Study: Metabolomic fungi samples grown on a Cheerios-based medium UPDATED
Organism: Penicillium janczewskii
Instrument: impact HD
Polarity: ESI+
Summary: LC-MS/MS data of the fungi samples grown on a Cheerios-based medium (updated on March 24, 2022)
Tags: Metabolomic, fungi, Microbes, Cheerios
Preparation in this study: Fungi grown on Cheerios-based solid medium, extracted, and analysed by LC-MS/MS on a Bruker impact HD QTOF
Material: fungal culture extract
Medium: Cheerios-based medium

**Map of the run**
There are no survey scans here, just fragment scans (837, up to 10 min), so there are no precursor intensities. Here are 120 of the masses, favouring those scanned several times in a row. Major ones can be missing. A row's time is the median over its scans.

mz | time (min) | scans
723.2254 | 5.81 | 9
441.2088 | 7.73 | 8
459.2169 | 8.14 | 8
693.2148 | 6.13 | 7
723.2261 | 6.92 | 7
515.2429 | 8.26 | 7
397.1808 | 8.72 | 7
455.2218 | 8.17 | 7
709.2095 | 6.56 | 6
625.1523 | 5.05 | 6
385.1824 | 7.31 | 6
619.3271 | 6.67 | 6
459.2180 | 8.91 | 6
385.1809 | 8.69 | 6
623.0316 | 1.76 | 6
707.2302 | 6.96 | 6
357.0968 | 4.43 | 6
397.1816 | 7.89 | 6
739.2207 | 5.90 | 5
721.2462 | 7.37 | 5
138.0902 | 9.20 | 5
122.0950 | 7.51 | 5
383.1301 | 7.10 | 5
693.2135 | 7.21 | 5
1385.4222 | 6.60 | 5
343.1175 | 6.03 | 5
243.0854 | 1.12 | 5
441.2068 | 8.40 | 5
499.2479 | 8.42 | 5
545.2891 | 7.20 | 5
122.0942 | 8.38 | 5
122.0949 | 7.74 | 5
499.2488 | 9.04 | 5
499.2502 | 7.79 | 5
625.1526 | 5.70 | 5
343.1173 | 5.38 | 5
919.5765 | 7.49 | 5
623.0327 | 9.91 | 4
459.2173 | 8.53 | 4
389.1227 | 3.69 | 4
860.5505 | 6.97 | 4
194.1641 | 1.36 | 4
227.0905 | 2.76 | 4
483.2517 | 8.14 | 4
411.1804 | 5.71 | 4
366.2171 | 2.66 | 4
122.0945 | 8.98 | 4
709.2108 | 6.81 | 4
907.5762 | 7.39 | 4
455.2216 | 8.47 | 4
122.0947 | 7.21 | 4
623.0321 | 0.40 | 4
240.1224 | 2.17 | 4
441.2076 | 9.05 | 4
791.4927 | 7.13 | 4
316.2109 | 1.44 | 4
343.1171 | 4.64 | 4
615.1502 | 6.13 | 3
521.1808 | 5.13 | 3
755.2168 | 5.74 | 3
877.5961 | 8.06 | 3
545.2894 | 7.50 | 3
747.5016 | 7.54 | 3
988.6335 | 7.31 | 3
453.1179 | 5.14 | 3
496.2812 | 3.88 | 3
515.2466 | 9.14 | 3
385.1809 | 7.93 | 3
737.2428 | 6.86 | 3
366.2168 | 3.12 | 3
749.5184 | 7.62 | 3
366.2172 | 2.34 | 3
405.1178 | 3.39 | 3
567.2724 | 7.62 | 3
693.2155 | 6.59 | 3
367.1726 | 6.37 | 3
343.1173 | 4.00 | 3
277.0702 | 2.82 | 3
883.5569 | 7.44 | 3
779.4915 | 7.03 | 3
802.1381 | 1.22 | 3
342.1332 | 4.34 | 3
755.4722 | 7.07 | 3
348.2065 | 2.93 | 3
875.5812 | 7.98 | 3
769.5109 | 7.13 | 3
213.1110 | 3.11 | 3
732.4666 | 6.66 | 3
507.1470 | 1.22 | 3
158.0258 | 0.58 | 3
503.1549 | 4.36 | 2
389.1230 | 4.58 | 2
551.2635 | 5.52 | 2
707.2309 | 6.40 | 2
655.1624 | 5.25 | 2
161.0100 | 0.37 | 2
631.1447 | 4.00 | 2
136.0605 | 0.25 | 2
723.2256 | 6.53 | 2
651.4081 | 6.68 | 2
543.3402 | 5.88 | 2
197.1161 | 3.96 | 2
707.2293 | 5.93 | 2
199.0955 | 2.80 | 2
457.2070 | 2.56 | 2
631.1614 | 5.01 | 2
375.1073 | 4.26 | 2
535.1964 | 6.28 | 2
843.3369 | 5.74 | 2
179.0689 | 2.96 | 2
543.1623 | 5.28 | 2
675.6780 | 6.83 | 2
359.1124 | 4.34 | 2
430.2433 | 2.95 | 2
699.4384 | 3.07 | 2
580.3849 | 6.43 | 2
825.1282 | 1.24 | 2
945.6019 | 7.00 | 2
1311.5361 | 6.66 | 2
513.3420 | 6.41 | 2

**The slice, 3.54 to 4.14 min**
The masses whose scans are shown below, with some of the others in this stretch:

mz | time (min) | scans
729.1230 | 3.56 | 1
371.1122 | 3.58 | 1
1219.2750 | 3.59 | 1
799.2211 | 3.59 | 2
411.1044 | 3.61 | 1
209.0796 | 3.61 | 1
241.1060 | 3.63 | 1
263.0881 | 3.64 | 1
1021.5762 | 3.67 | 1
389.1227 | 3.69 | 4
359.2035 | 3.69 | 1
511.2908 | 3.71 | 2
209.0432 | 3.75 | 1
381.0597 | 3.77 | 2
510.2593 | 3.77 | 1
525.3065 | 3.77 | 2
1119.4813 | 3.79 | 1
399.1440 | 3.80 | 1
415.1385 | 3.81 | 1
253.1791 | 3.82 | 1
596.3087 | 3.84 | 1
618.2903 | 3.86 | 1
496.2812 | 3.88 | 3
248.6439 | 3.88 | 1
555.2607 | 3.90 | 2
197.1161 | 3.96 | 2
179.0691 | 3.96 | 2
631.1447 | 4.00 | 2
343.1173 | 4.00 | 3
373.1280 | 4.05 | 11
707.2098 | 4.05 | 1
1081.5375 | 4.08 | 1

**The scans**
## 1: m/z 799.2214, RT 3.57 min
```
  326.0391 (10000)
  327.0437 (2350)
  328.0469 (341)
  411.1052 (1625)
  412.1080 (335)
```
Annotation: Composition C40H40NaO16+; not identified further. Estimated probability 0.93.
Structure candidates for C20H20O8 [2M+Na]+, most likely first: Isomer of aurantionone, COc1c(O)c2c3c(c(C)cc(O)c3c1O)C(=O)C(O)(C(C)(C)C(C)=O)C2=O: 6%; COc1c(O)c2c3c(c(O)cc(C)c3c1O)C(=O)C(O)(C(C)(C)C(C)=O)C2=O: 4%; not listed: 90%

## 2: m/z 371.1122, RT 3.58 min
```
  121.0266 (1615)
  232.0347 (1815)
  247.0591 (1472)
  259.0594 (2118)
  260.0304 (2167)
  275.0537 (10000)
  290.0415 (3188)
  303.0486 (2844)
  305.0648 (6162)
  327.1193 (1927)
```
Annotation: Mass differences fit C5H8 to 303.0486. Tentative composition C20H19O7+. Estimated probability 0.87.

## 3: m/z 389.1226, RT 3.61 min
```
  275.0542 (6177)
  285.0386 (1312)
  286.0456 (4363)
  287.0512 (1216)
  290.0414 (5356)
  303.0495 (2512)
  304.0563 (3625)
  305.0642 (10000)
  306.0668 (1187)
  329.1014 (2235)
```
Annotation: C20H21O8+; most likely C20H20O8 as [M+H]+. No structure assigned. Estimated probability 0.98.
Structure candidates for C20H20O8 [M+H]+, most likely first: COc1c(O)c2c3c(c(O)cc(C)c3c1O)C(=O)C(O)(C(C)(C)C(C)=O)C2=O: 14%; Isomer of aurantionone, COc1c(O)c2c3c(c(C)cc(O)c3c1O)C(=O)C(O)(C(C)(C)C(C)=O)C2=O: 14%; peniciherqueinone, COc1c(O)c2c3c(c1O)C(=O)C1(O)C(=C3C(C)=C(O)C2=O)OC(C)C1(C)C: 4%; not listed: 68%

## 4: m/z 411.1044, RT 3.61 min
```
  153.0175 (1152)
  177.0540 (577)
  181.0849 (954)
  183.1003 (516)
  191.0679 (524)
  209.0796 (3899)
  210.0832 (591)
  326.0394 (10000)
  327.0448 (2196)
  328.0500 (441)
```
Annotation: Appears at about the same time as scan 3, and the two masses fit one molecule, C20H20O8, as [M+H]+ there and [M+Na]+ here. The ion is then C20H20NaO8+.

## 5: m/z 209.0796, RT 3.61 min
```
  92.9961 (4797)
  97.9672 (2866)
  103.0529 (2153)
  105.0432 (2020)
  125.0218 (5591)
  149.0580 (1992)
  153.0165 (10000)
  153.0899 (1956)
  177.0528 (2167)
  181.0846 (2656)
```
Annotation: Mass differences fit CO to 181.0846, CH4O to 177.0528, C4H8 to 153.0165, C2H4O2 to 149.0580. Tentative composition C11H13O4+. Estimated probability 0.57.

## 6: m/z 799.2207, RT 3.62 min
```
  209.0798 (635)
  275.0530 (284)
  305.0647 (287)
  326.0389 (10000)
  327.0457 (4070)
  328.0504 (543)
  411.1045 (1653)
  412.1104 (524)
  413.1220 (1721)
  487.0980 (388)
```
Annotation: Composition C40H40NaO16+; not identified further. Estimated probability 0.93.
Structure candidates for C20H20O8 [2M+Na]+, most likely first: Isomer of aurantionone, COc1c(O)c2c3c(c(C)cc(O)c3c1O)C(=O)C(O)(C(C)(C)C(C)=O)C2=O: 6%; COc1c(O)c2c3c(c(O)cc(C)c3c1O)C(=O)C(O)(C(C)(C)C(C)=O)C2=O: 4%; not listed: 90%

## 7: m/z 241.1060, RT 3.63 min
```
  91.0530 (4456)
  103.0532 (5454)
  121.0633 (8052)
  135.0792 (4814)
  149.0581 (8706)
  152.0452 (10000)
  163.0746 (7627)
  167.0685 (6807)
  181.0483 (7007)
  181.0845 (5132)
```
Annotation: Mass differences fit C2H4O2 to 181.0845. Tentative composition C12H17O5+. Estimated probability 0.61.
Structure candidates for C12H16O5 [M+H]+, most likely first: COC(=O)C1=COC(OC)C2C(CO)=CCC12: 31%; not listed: 69%

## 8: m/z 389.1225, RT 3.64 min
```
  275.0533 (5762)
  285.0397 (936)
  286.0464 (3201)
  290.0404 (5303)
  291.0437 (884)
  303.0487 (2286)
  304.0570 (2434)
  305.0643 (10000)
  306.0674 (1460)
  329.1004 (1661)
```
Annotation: Peaks explained: 305.0643 C15H13O7+, 275.0533 C14H11O6+. C20H21O8+; most likely C20H20O8 as [M+H]+. No structure assigned. Estimated probability 0.98.
Structure candidates for C20H20O8 [M+H]+, most likely first: COc1c(O)c2c3c(c(O)cc(C)c3c1O)C(=O)C(O)(C(C)(C)C(C)=O)C2=O: 14%; Isomer of aurantionone, COc1c(O)c2c3c(c(C)cc(O)c3c1O)C(=O)C(O)(C(C)(C)C(C)=O)C2=O: 14%; peniciherqueinone, COc1c(O)c2c3c(c1O)C(=O)C1(O)C(=C3C(C)=C(O)C2=O)OC(C)C1(C)C: 4%; not listed: 68%

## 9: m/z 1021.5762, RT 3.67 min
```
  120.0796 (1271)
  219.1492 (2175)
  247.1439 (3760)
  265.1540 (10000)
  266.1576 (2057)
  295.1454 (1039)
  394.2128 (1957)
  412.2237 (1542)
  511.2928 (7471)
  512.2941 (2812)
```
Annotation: Tentative composition C56H77N8O10+. This ion alone may not settle the call. Estimated probability 0.69.

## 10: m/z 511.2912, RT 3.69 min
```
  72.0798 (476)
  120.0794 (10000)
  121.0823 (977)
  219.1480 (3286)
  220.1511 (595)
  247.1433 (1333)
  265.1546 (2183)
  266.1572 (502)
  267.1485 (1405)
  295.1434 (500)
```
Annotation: Fragments: 265.1546 C14H21N2O3+, 219.1480 C13H19N2O+, 120.0794 C8H10N+. C28H39N4O5+; most likely C28H38N4O5 as [M+H]+. No structure assigned. Estimated probability 0.99. Class: Polypeptides.
Structure candidates for C28H38N4O5 [M+H]+, most likely first: CC(C)C(N)C(=O)NC(Cc1ccccc1)C(=O)NC(Cc1ccccc1)C(=O)NC(C(=O)O)C(C)C (in silico): 20%; Bilaid A, CC(C)C(NC(=O)C(N)Cc1ccccc1)C(=O)NC(C(=O)NC(Cc1ccccc1)C(=O)O)C(C)C: 5%; not listed: 75%

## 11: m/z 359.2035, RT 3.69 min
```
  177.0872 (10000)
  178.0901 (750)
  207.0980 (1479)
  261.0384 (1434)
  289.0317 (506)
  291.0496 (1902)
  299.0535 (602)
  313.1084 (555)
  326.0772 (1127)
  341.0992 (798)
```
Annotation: Composition C14H27N6O5+; not identified further. Estimated probability 0.94. Class: Organonitrogen compounds. A better scan would help confirm this.

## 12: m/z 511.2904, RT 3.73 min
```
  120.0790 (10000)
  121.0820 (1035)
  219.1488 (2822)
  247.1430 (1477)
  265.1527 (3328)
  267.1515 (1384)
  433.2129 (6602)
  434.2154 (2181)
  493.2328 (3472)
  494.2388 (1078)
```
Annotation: Tentative composition C28H39N4O5+. A better scan would help confirm this. Estimated probability 0.71.
Structure candidates for C28H38N4O5 [M+H]+, most likely first: Bilaid A, CC(C)C(NC(=O)C(N)Cc1ccccc1)C(=O)NC(C(=O)NC(Cc1ccccc1)C(=O)O)C(C)C: 13%; CC(C)C(N)C(=O)NC(Cc1ccccc1)C(=O)NC(Cc1ccccc1)C(=O)NC(C(=O)O)C(C)C (in silico): 3%; not listed: 84%

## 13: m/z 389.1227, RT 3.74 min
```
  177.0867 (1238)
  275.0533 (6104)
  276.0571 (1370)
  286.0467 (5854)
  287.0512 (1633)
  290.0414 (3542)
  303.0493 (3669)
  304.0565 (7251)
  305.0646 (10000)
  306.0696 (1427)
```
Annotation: Assigned ions: 305.0646 C15H13O7+, 303.0493 C15H11O7+, 275.0533 C14H11O6+. C20H21O8+; most likely C20H20O8 as [M+H]+. No structure assigned. Estimated probability 0.97.
Structure candidates for C20H20O8 [M+H]+, most likely first: COc1c(O)c2c3c(c(O)cc(C)c3c1O)C(=O)C(O)(C(C)(C)C(C)=O)C2=O: 14%; Isomer of aurantionone, COc1c(O)c2c3c(c(C)cc(O)c3c1O)C(=O)C(O)(C(C)(C)C(C)=O)C2=O: 14%; peniciherqueinone, COc1c(O)c2c3c(c1O)C(=O)C1(O)C(=C3C(C)=C(O)C2=O)OC(C)C1(C)C: 4%; not listed: 68%

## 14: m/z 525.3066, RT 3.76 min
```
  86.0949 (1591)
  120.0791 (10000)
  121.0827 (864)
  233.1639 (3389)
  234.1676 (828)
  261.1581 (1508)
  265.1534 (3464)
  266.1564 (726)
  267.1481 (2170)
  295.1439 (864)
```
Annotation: Fragments: 265.1534 C14H21N2O3+, 233.1639 C14H21N2O+. C29H41N4O5+; most likely C29H40N4O5 as [M+H]+. No structure assigned.

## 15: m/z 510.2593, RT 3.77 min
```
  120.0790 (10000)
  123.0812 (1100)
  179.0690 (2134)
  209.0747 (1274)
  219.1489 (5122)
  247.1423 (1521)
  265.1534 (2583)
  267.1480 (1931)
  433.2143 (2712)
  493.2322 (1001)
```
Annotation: Mass differences fit NH3 to 493.2322. Tentative composition C28H36N3O6+. Estimated probability 0.59.

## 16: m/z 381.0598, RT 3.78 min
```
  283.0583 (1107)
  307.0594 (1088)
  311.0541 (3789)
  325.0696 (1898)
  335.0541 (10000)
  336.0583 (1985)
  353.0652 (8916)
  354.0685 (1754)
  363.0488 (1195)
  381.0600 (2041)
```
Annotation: Mass differences fit H2O to 363.0488, CO to 353.0652, CH2O2 to 335.0541, C2H2O3 to 307.0594. Assigned ions: 353.0652 C19H13O7+, 335.0541 C19H11O6+, 325.0696 C18H13O6+, 311.0541 C17H11O6+. C20H13O8+; most likely C20H12O8 as [M+H]+. No structure assigned. Estimated probability 0.87.

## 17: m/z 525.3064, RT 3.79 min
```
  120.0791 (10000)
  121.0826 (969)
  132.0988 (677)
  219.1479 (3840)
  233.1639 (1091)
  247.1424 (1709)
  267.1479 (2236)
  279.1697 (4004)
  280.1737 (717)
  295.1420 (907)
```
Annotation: Peaks explained: 295.1420 C18H19N2O2+, 279.1697 C15H23N2O3+, 267.1479 C17H19N2O+, 247.1424 C14H19N2O2+, 233.1639 C14H21N2O+, 219.1479 C13H19N2O+. C29H41N4O5+; most likely C29H40N4O5 as [M+H]+. No structure assigned. Estimated probability 1.00. Class: Polypeptides.

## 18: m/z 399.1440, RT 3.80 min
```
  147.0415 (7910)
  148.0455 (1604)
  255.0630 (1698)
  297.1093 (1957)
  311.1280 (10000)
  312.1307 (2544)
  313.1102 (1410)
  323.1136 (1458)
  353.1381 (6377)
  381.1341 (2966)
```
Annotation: Fragments: 381.1341 C22H21O6+, 353.1381 C21H21O5+, 311.1280 C19H19O4+. Composition C22H23O7+; not identified further. Estimated probability 0.92.

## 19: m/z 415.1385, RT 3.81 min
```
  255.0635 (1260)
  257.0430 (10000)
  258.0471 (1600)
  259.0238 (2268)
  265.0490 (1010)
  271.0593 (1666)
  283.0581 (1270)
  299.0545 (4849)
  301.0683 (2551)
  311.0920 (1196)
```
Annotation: C22H23O8+; most likely C22H22O8 as [M+H]+. No structure assigned. Estimated probability 0.85.
Structure candidates for C22H22O8 [M+H]+, most likely first: Oxopropylisoherqueinone A, CC(=O)CC1(O)C(=O)C2=c3c(c(O)cc(C)c3=C3OC(C)C(C)(C)C3(O)C2=O)C1=O: 13%; CC(=O)CC1(O)C(=O)C2=C3OC(C)C(C)(C)C3(O)C(=O)c3c(C)cc(O)c(c32)C1=O: 6%; not listed: 81%

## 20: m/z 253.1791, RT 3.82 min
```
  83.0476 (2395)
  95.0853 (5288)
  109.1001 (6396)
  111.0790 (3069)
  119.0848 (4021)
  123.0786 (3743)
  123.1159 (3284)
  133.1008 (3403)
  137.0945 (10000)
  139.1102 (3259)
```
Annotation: Fragment formulas: 139.1102 C9H15O+, 133.1008 C10H13+, 123.1159 C9H15+, 119.0848 C9H11+, 109.1001 C8H13+, 95.0853 C7H11+. C15H25O3+; most likely C15H24O3 as [M+H]+. No structure assigned. Estimated probability 0.85.

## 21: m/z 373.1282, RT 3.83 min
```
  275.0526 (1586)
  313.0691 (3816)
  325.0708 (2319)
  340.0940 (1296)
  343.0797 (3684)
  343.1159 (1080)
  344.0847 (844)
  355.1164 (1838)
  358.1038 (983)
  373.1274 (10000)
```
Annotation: Assigned ions: 355.1164 C20H19O6+, 343.1159 C19H19O6+, 343.0797 C18H15O7+, 325.0708 C18H13O6+, 313.0691 C17H13O6+, 275.0526 C14H11O6+. C20H21O7+; most likely C20H20O7 as [M+H]+. No structure assigned. Estimated probability 0.92.

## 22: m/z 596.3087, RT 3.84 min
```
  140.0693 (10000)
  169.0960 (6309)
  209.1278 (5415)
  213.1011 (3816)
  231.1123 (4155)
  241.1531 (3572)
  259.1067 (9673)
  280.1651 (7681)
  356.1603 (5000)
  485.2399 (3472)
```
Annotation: [M+H]+ of C31H41N5O7; a weak lead is CC1NC(=O)C(NC(=O)c2ccccc2)C(C)OC(=O)C2CCCCN2C(=O)C2CCCCN2C(=O)C2CCCN2C1=O or something close to it. This ion alone may not settle the call. Estimated probability 0.50.

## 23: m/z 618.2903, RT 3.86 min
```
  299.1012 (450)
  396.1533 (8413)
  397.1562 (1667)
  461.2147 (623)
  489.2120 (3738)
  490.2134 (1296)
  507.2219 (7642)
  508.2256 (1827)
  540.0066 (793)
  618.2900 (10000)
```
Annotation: Elutes with scan 22, and together they fit one molecule, C31H41N5O7, as [M+H]+ there and [M+Na]+ here. That would make the ion C31H41N5NaO7+.
Structure candidates for C31H41N5O7 [M+Na]+, most likely first: CC1NC(=O)C(NC(=O)c2ccccc2)C(C)OC(=O)C2CCCCN2C(=O)C2CCCCN2C(=O)C2CCCN2C1=O: 44%; Brevigellin, CC1CC(=O)OC(C)C(NC(=O)c2ccccc2)C(=O)NC(C)C(=O)N2CCCC2C(=O)N2C=C(CCCC(=O)N1)CC2: 10%; not listed: 46%

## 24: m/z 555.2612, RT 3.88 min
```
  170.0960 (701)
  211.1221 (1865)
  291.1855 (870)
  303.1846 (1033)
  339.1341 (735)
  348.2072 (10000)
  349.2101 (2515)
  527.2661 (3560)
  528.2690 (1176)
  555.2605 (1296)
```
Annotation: Mass differences fit CO to 527.2661. Fragments with one fitting formula: 170.0960 C12H12N+.

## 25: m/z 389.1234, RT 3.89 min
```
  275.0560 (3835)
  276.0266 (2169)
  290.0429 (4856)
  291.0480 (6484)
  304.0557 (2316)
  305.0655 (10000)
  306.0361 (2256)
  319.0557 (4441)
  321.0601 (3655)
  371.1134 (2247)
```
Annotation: C20H21O8+; most likely C20H20O8 as [M+H]+. No structure assigned. Estimated probability 0.91.
Structure candidates for C20H20O8 [M+H]+, most likely first: peniciherqueinone, COc1c(O)c2c3c(c1O)C(=O)C1(O)C(=C3C(C)=C(O)C2=O)OC(C)C1(C)C: 21%; COc1c(O)c2c3c(c(O)cc(C)c3c1O)C(=O)C(O)(C(C)(C)C(C)=O)C2=O: 7%; COc1c(O)c2c3c(c1O)C(=O)C1(O)OC(C)C(C)(C)C1=C3C(C)=C(O)C2=O: 4%; Isomer of aurantionone, COc1c(O)c2c3c(c(C)cc(O)c3c1O)C(=O)C(O)(C(C)(C)C(C)=O)C2=O: 4%; not listed: 64%

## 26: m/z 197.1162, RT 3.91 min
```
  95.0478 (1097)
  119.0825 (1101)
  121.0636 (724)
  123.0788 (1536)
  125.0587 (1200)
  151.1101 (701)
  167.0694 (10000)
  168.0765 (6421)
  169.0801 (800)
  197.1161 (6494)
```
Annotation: Peaks explained: 167.0694 C9H11O3+, 125.0587 C7H9O2+, 121.0636 C8H9O+, 95.0478 C6H7O+. C11H17O3+; most likely C11H16O3 as [M+H]+. No structure assigned. Estimated probability 0.81.

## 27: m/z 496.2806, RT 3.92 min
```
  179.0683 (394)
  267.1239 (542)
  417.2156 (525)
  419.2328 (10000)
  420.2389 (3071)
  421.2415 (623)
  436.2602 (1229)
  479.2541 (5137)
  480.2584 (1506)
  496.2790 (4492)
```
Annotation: Mass differences fit NH3 to 479.2541, C2H4O2 to 436.2602.

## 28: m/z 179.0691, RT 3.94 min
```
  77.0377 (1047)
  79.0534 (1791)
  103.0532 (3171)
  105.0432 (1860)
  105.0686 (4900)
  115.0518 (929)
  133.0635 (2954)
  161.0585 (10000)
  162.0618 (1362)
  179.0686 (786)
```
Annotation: C10H11O3+; most likely C10H10O3 as [M+H]+. No structure assigned. Estimated probability 0.75.

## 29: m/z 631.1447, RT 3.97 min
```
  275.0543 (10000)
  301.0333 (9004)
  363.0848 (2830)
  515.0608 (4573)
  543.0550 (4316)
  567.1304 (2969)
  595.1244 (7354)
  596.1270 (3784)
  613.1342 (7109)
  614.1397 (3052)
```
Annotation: C33H27O13+; most likely C33H26O13 as [M+H]+. No structure assigned. Estimated probability 0.96.

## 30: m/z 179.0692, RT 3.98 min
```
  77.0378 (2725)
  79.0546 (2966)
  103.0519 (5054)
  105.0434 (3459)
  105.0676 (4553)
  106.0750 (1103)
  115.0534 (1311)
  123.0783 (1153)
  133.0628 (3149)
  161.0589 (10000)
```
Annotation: Mass differences fit H2O to 161.0589, CH2O2 to 133.0628, CH2O2 + H2O to 115.0534, C2H2O3 to 105.0676. Tentative composition C10H11O3+. Possibly formed in the source.

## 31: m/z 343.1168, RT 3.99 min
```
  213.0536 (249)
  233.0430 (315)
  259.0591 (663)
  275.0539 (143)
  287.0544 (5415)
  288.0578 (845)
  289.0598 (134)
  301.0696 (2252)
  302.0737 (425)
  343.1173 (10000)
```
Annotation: C19H19O6+; most likely C19H18O6 as [M+H]+. No structure assigned. Estimated probability 0.98.
Structure candidates for C19H18O6 [M+H]+, most likely first: C=CC(C)(C)c1c(O)c2c3c(c(O)cc(C)c3c1O)C(O)=C(O)C2=O: 19%; 1,4,6-Trihydroxy-5-methoxy-7-prenylxanthone, COc1c(O)c(CC=C(C)C)cc2c(=O)c3c(O)ccc(O)c3oc12: 7%; Umbilicaxanthone A, COc1cc(CC=C(C)C)c(O)c2c(=O)c3cc(O)cc(O)c3oc12: 7%; not listed: 67%

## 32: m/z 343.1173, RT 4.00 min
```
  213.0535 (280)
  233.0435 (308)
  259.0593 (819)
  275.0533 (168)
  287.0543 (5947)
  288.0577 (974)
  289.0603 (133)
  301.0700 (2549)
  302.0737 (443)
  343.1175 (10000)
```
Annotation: Fragments: 301.0700 C16H13O6+, 287.0543 C15H11O6+, 259.0593 C14H11O5+, 233.0435 C12H9O5+. C19H19O6+; most likely C19H18O6 as [M+H]+. No structure assigned. Estimated probability 0.98.
Structure candidates for C19H18O6 [M+H]+, most likely first: C=CC(C)(C)c1c(O)c2c3c(c(O)cc(C)c3c1O)C(O)=C(O)C2=O: 19%; 1,4,6-Trihydroxy-5-methoxy-7-prenylxanthone, COc1c(O)c(CC=C(C)C)cc2c(=O)c3c(O)ccc(O)c3oc12: 7%; Umbilicaxanthone A, COc1cc(CC=C(C)C)c(O)c2c(=O)c3cc(O)cc(O)c3oc12: 7%; not listed: 67%

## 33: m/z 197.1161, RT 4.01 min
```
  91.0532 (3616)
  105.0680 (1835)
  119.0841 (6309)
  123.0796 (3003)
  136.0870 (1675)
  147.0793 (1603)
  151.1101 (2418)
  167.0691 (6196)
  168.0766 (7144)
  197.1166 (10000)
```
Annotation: Mass differences fit CH2O2 to 151.1101. C11H17O3+; most likely C11H16O3 as [M+H]+. No structure assigned. Estimated probability 0.80.

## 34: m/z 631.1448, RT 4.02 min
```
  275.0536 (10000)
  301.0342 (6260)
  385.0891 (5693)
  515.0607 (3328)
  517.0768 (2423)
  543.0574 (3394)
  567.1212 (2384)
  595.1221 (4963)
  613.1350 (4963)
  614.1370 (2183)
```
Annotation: C33H27O13+; most likely C33H26O13 as [M+H]+. No structure assigned. Estimated probability 0.92.

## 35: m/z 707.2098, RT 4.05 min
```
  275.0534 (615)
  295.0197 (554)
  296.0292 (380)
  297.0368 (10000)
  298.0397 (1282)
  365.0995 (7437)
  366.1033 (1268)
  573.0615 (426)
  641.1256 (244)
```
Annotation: Comes out with scan 31, and together they fit one molecule, C19H18O6, as [M+H]+ there and [2M+Na]+ here. So this ion is probably C38H36NaO12+.

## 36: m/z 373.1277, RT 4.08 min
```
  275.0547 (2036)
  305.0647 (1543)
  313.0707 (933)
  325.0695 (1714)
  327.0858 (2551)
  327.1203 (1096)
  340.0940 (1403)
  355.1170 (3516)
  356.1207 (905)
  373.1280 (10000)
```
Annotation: C20H21O7+; most likely C20H20O7 as [M+H]+. No structure assigned. Estimated probability 0.76.
Structure candidates for C20H20O7 [M+H]+, most likely first: isoherqueinone, COc1c(O)c2c3c(c1O)C(=O)C1(O)C(=C3C(C)=CC2=O)OC(C)C1(C)C: 19%; Atrovenetinone methyl acetal, COC1(O)C(=O)c2c(O)cc(C)c3c4c(c(O)c(c23)C1=O)C(C)(C)C(C)O4: 4%; not listed: 77%

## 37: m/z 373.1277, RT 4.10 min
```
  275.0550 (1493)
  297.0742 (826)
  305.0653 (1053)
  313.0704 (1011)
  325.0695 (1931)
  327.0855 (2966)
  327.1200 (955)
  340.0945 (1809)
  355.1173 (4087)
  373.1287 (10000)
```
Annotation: Mass differences fit H2O to 355.1173, CH2O2 to 327.1200, C2H6O to 327.0855, C5H8 to 305.0653. Tentative composition C20H21O7+. Estimated probability 0.88.
Structure candidates for C20H20O7 [M+H]+, most likely first: isoherqueinone, COc1c(O)c2c3c(c1O)C(=O)C1(O)C(=C3C(C)=CC2=O)OC(C)C1(C)C: 14%; not listed: 86%

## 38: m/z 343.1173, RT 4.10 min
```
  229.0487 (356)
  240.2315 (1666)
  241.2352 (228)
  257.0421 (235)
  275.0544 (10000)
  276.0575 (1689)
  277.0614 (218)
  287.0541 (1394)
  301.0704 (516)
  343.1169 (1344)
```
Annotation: Assigned ions: 301.0704 C16H13O6+, 287.0541 C15H11O6+, 275.0544 C14H11O6+. C19H19O6+; most likely C19H18O6 as [M+H]+. No structure assigned. Estimated probability 0.96.
Structure candidates for C19H18O6 [M+H]+, most likely first: C=CC(C)(C)c1c(O)c2c3c(c(O)c(O)c(O)c3c1O)C(=O)C=C2C: 7%; isocudraniaxanthone B, C=CC(C)(C)c1c(OC)cc(O)c2c(=O)c3ccc(O)c(O)c3oc12: 5%; not listed: 88%

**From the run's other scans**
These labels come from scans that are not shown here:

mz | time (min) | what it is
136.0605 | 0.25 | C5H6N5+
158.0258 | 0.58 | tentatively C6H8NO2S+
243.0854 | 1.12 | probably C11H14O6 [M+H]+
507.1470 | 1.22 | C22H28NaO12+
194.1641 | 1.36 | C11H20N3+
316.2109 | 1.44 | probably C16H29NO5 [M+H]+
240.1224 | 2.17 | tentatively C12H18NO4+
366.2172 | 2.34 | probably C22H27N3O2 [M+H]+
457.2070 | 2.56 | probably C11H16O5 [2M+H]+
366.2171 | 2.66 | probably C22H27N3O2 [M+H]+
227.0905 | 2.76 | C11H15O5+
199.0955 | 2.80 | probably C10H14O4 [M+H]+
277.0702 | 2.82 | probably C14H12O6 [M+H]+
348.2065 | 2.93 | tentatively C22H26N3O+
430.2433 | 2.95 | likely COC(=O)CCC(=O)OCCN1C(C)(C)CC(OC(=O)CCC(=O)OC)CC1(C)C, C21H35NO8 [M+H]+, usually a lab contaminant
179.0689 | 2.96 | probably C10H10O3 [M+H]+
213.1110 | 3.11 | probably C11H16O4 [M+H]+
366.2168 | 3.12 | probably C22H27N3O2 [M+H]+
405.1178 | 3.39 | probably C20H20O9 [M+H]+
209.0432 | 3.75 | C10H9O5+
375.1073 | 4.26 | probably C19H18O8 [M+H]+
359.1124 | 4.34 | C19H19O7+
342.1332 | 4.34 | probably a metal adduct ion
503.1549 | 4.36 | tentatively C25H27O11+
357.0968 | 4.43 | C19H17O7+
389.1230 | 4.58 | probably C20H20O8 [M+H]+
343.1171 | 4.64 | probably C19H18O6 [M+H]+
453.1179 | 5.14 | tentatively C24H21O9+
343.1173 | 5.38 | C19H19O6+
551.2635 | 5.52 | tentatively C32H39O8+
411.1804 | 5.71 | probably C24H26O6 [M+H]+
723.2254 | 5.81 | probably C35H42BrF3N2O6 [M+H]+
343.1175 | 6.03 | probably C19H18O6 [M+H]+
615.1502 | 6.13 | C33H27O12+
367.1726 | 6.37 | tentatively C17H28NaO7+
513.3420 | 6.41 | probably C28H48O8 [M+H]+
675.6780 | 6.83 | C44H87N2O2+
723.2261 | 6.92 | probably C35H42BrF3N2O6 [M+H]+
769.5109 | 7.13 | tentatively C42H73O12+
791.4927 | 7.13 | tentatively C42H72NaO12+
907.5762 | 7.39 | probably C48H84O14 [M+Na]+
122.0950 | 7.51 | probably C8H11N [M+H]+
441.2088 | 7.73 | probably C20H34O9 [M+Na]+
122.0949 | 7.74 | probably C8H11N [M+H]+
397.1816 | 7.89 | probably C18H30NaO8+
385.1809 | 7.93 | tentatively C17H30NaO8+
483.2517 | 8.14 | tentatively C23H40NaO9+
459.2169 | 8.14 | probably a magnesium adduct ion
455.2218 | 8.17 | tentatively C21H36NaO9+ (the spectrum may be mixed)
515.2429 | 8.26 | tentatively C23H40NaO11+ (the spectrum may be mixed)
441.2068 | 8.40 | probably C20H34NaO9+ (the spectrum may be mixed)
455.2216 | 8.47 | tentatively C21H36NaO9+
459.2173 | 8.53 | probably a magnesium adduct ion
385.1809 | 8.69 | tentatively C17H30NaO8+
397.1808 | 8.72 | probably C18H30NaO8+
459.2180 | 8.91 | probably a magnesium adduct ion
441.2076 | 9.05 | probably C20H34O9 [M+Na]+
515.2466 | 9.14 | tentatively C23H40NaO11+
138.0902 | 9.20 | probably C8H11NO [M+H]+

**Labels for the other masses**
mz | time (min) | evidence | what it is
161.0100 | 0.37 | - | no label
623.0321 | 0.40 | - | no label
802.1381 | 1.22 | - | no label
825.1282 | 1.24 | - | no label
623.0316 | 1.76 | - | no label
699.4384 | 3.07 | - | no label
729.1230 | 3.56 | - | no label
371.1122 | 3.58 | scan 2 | tentatively C20H19O7+
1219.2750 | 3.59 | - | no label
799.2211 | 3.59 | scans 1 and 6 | C40H40NaO16+
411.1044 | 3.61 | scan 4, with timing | probably [M+Na]+ of the molecule that gives 389.1227 (C20H20O8)
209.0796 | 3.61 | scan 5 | tentatively C11H13O4+
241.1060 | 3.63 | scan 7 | tentatively C12H17O5+
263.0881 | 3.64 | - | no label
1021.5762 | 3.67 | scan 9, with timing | probably [2M+H]+ of the molecule that gives 511.2908 (C28H38N4O5)
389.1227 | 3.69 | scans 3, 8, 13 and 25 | probably C20H20O8 [M+H]+
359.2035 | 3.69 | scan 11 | probably C14H27N6O5+
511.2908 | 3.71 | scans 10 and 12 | probably C28H38N4O5 [M+H]+
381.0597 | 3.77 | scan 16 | probably C20H12O8 [M+H]+
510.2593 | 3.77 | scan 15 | tentatively C28H36N3O6+
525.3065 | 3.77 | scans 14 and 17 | probably C29H40N4O5 [M+H]+
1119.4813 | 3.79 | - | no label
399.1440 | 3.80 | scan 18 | C22H23O7+
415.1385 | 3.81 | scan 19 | probably C22H22O8 [M+H]+
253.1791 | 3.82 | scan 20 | probably C15H24O3 [M+H]+
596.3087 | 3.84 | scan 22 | tentatively CC1NC(=O)C(NC(=O)c2ccccc2)C(C)OC(=O)C2CCCCN2C(=O)C2CCCCN2C(=O)C2CCCN2C1=O or an isomer, C31H41N5O7 [M+H]+
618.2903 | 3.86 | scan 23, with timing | probably [M+Na]+ of the molecule that gives 596.3087 (C31H41N5O7)
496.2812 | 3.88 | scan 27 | no label
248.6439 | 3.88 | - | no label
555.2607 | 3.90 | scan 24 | no label
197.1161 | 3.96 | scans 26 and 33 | probably C11H16O3 [M+H]+
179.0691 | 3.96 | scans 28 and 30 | probably C10H10O3 [M+H]+
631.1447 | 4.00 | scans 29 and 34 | probably C33H26O13 [M+H]+
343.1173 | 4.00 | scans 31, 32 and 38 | probably C19H18O6 [M+H]+
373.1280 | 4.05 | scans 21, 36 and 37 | probably C20H20O7 [M+H]+
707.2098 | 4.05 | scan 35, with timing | probably [2M+Na]+ of the molecule that gives 343.1173 (C19H18O6)
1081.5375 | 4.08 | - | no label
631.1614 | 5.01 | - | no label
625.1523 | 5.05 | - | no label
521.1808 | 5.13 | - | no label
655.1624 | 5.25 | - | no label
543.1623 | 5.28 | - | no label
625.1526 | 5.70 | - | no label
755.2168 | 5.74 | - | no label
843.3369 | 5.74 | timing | probably [2M+Na]+ of the molecule that gives 411.1804 (C24H26O6)
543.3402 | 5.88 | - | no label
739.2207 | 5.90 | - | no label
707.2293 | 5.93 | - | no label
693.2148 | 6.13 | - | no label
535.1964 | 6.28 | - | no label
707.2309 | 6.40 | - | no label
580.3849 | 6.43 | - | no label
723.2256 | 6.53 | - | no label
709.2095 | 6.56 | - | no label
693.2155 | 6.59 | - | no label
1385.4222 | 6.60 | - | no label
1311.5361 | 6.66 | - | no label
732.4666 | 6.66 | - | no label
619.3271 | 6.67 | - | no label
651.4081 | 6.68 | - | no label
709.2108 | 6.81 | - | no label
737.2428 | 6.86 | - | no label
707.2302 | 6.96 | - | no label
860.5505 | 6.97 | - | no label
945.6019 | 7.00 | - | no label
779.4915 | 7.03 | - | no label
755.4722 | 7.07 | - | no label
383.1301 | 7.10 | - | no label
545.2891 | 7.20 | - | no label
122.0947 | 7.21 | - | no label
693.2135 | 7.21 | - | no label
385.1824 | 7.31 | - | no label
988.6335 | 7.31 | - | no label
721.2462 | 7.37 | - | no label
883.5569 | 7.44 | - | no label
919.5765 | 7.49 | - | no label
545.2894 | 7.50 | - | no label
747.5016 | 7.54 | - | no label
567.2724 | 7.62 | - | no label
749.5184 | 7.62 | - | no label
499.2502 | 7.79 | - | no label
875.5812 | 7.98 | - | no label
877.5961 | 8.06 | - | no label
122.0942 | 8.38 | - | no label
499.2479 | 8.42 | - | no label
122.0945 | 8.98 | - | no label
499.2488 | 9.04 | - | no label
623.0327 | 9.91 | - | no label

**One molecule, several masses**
- At 3.69 min, 2 masses probably come from one molecule, C20H20O8: 389.1227 [M+H]+ and 411.1044 [M+Na]+.
- At 3.71 min, 2 masses probably come from one molecule, C28H38N4O5: 511.2908 [M+H]+ and 1021.5762 [2M+H]+.
- At 3.84 min, 2 masses probably come from one molecule, tentatively CC1NC(=O)C(NC(=O)c2ccccc2)C(C)OC(=O)C2CCCCN2C(=O)C2CCCCN2C(=O)C2CCCN2C1=O or an isomer (C31H41N5O7): 596.3087 [M+H]+ and 618.2903 [M+Na]+.
- At 4.00 min, 2 masses probably come from one molecule, C19H18O6: 343.1173 [M+H]+ and 707.2098 [2M+Na]+.
- At 5.71 min, 2 masses probably come from one molecule, C24H26O6: 411.1804 [M+H]+ and 843.3369 [2M+Na]+.